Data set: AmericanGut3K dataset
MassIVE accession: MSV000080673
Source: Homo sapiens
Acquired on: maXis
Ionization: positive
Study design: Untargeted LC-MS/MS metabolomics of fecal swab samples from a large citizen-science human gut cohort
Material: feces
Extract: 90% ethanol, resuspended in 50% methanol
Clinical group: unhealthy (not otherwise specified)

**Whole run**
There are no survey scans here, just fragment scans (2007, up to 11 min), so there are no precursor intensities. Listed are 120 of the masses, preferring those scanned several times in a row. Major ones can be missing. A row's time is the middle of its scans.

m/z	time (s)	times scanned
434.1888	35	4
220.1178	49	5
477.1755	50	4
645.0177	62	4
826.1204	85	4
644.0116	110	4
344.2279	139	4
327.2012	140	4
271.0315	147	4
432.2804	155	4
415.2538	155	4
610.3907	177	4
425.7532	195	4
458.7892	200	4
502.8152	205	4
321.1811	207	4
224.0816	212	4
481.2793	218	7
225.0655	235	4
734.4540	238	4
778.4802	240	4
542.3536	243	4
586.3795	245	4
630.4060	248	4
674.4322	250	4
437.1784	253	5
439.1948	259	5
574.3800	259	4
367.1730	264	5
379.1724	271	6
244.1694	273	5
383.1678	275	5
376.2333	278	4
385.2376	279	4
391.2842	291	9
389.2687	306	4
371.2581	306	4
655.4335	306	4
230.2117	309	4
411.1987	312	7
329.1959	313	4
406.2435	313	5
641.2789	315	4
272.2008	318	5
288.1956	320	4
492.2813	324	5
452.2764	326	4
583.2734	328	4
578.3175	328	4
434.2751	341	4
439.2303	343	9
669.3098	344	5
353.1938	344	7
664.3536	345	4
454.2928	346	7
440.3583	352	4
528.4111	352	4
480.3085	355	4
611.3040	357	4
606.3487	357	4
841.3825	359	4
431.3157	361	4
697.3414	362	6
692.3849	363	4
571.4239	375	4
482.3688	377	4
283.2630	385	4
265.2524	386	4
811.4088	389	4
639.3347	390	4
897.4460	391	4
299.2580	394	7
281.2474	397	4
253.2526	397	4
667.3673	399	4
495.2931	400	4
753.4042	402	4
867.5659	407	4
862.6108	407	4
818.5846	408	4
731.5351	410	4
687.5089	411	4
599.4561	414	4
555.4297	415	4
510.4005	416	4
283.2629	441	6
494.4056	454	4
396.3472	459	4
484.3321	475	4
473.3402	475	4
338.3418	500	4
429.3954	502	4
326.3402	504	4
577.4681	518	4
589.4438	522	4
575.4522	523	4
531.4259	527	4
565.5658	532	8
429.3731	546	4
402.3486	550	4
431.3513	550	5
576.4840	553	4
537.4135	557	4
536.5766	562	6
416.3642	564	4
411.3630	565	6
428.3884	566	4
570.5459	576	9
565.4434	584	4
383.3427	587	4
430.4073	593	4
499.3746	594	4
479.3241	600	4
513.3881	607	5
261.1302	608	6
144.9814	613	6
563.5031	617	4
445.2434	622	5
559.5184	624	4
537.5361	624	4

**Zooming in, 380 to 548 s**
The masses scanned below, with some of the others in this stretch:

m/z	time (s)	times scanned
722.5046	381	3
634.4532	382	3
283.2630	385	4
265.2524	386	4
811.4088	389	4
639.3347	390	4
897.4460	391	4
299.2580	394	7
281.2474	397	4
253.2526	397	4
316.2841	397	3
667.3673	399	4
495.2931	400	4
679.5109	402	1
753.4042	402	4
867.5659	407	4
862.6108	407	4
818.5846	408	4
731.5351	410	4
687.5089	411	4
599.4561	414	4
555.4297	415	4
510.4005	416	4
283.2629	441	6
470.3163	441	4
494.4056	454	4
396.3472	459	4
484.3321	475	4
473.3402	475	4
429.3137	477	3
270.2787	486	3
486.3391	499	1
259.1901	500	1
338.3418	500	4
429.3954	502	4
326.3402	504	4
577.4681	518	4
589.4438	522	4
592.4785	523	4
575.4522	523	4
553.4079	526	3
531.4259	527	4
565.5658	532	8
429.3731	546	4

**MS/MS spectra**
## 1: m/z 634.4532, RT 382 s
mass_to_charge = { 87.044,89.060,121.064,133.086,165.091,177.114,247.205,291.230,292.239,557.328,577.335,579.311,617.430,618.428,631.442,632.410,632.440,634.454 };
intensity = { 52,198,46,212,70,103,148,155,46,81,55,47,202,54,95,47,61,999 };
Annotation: The ion is C33H64NO10+.

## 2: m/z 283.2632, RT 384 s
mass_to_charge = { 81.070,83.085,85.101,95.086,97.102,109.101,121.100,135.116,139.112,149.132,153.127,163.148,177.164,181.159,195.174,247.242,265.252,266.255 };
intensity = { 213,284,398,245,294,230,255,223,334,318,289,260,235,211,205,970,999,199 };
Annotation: The ion is C18H35O2+.

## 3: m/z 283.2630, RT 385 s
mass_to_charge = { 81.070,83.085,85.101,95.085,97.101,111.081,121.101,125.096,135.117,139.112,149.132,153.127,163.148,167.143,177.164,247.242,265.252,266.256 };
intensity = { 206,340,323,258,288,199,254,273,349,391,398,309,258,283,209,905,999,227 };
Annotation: The ion is C18H35O2+.

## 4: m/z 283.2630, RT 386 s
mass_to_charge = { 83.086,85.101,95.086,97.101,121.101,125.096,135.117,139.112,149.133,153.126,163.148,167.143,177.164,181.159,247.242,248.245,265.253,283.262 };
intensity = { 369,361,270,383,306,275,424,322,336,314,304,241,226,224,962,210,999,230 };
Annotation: The ion is C18H35O2+.

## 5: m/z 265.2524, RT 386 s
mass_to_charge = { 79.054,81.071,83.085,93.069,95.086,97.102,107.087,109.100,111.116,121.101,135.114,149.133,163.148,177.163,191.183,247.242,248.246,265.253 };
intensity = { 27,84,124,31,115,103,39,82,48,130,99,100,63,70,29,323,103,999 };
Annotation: The ion is C18H33O+. Likely class: Fatty Acyls.

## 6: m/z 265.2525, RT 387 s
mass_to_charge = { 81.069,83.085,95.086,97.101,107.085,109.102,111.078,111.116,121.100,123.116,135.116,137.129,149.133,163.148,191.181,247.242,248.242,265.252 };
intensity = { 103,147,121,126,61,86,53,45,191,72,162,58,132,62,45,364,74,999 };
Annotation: The ion is C18H33O+. Likely class: Fatty Acyls.

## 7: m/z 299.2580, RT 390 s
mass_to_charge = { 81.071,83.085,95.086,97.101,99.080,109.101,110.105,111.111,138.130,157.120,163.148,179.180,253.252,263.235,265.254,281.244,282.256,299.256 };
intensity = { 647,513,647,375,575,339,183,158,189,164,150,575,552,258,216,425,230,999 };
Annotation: The ion is C18H35O3+.

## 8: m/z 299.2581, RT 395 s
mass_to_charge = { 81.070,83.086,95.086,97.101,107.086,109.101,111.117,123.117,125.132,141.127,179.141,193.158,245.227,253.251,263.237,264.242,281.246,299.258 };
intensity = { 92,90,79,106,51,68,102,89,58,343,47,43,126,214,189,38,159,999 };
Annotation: The ion is C18H35O3+. Likely class: Fatty Acyls.

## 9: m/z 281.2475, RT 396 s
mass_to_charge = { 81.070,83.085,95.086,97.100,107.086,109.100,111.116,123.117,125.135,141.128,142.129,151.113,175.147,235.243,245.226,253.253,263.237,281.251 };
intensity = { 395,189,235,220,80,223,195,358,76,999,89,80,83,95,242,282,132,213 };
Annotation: The ion is C18H33O2+.

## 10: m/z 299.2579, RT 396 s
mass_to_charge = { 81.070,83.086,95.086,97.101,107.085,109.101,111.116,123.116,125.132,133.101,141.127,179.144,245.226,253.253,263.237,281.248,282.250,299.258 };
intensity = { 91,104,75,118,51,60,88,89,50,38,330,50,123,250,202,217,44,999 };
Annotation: The ion is C18H35O3+. Likely class: Fatty Acyls.

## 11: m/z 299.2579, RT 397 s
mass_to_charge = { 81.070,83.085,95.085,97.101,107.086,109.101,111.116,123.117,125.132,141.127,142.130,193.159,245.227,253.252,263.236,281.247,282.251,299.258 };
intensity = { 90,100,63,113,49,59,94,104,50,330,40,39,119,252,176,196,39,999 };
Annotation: The ion is C18H35O3+. Likely class: Fatty Acyls.

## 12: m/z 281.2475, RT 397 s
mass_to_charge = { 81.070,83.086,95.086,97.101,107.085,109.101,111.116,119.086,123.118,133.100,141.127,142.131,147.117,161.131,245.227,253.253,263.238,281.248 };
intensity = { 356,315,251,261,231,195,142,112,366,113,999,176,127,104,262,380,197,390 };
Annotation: The ion is C18H33O2+.

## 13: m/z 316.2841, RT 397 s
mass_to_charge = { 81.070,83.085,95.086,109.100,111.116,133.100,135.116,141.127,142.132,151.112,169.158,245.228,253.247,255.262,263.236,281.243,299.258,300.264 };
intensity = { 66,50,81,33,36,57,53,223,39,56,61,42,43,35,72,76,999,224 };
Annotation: C18H38NO3+; most likely C18H34O3 as [M+NH4]+. No structure assigned. Likely class: Fatty Acyls.
Structure candidates for C18H34O3 [M+NH4]+, most likely first: 28% 10-Oxooctadecanoic acid, CCCCCCCCC(=O)CCCCCCCCC(=O)O; 5% FA 18:1+1O, CCCCCCCCC1OC1CCCCCCCC(=O)O; 67% something else

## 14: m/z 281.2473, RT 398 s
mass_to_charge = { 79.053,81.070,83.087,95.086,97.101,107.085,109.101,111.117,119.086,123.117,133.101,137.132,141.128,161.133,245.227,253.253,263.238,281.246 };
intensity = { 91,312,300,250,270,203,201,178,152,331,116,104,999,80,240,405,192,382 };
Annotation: Comes out with scan 13, and together they fit one molecule, C18H34O3, as [M+NH4]+ there and [M+H-H2O]+ here. The ion is then C18H33O2+.

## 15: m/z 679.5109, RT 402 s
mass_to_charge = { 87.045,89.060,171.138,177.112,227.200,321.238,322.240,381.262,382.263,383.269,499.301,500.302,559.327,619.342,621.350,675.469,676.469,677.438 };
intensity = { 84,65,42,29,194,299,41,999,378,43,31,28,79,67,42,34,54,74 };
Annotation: Best ion formula, uncertain: C36H67N6O6+. This spectrum alone may not be enough to confirm it.
Structure candidates for C18H33N3O3 [2M+H]+, most likely first: 28% O=C1CCCCCNC(=O)CCCCCNC(=O)CCCCCN1; 72% something else

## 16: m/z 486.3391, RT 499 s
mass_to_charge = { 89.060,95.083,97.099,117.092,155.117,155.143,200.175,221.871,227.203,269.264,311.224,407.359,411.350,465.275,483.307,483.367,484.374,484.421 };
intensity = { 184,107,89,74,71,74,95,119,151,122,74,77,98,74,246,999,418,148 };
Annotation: Small ions: 155.143 C10H19O+, 89.060 C4H9O2+. No confident formula. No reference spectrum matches.

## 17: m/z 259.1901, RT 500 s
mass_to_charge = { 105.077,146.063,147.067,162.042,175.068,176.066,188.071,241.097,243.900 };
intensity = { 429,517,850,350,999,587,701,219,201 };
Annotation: Best ion formula, uncertain: C14H27O4+. Possibly formed in the source. Much of the strong signal is not assigned to this ion.

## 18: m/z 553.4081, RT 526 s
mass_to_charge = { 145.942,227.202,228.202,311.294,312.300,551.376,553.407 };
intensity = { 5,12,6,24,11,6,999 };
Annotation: The ion is C30H58NaO7+. This ion alone may not settle the call.

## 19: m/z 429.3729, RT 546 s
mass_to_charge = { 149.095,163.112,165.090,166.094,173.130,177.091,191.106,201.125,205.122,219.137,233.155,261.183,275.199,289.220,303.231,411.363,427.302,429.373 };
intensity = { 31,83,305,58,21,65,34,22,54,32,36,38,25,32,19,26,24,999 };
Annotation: Best ion formula, uncertain: C29H49O2+. Likely class: Prenol lipids.

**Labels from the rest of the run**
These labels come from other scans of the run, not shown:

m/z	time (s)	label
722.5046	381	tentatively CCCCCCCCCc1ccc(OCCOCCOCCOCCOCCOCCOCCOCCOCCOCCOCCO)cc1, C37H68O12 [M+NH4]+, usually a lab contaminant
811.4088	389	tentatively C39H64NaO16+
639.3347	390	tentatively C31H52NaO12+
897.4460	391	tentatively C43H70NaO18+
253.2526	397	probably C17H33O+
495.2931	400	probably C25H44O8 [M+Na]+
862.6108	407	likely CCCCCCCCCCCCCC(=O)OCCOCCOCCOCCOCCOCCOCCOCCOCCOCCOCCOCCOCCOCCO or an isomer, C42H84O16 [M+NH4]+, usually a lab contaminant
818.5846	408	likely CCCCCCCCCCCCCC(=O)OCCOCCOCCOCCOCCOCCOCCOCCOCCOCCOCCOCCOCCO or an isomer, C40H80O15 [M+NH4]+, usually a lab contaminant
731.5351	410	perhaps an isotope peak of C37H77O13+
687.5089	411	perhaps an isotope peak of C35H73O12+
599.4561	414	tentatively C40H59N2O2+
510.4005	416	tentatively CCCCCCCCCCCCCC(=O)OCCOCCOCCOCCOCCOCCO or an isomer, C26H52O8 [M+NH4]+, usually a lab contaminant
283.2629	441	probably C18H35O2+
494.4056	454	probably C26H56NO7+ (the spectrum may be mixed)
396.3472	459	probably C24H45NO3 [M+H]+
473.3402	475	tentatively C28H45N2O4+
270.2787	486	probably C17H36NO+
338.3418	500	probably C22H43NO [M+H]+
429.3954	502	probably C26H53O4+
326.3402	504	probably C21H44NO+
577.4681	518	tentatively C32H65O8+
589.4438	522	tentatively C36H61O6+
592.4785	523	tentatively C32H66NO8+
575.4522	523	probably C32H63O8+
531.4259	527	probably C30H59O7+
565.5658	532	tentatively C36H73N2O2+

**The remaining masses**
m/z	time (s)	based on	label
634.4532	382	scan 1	C33H64NO10+, in a PEG-type series, so probably a contaminant
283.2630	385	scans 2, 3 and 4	C18H35O2+
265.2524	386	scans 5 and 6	C18H33O+
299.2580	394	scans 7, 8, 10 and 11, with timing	probably [M+H]+ of the molecule that gives 316.2841 (C18H34O3)
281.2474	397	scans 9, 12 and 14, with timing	probably [M+H-H2O]+ of the molecule that gives 316.2841 (C18H34O3)
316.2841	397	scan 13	probably C18H34O3 [M+NH4]+
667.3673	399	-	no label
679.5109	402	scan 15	tentatively C36H67N6O6+
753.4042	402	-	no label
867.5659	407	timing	probably [M+Na]+ of the molecule that gives 862.6108 (C42H84O16), usually a lab contaminant
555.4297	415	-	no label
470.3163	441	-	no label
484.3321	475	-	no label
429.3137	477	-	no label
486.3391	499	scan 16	no label
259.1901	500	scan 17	tentatively C14H27O4+ (the spectrum may be mixed)
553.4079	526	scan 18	probably C30H58NaO7+
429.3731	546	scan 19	tentatively C29H49O2+

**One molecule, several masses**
- At 397 s, 3 masses probably come from one molecule, C18H34O3: 316.2841 [M+NH4]+, 299.2580 [M+H]+ and 281.2474 [M+H-H2O]+.
- At 407 s, 2 masses probably come from one molecule, likely CCCCCCCCCCCCCC(=O)OCCOCCOCCOCCOCCOCCOCCOCCOCCOCCOCCOCCOCCOCCO or an isomer (C42H84O16), usually a lab contaminant: 862.6108 [M+NH4]+ and 867.5659 [M+Na]+.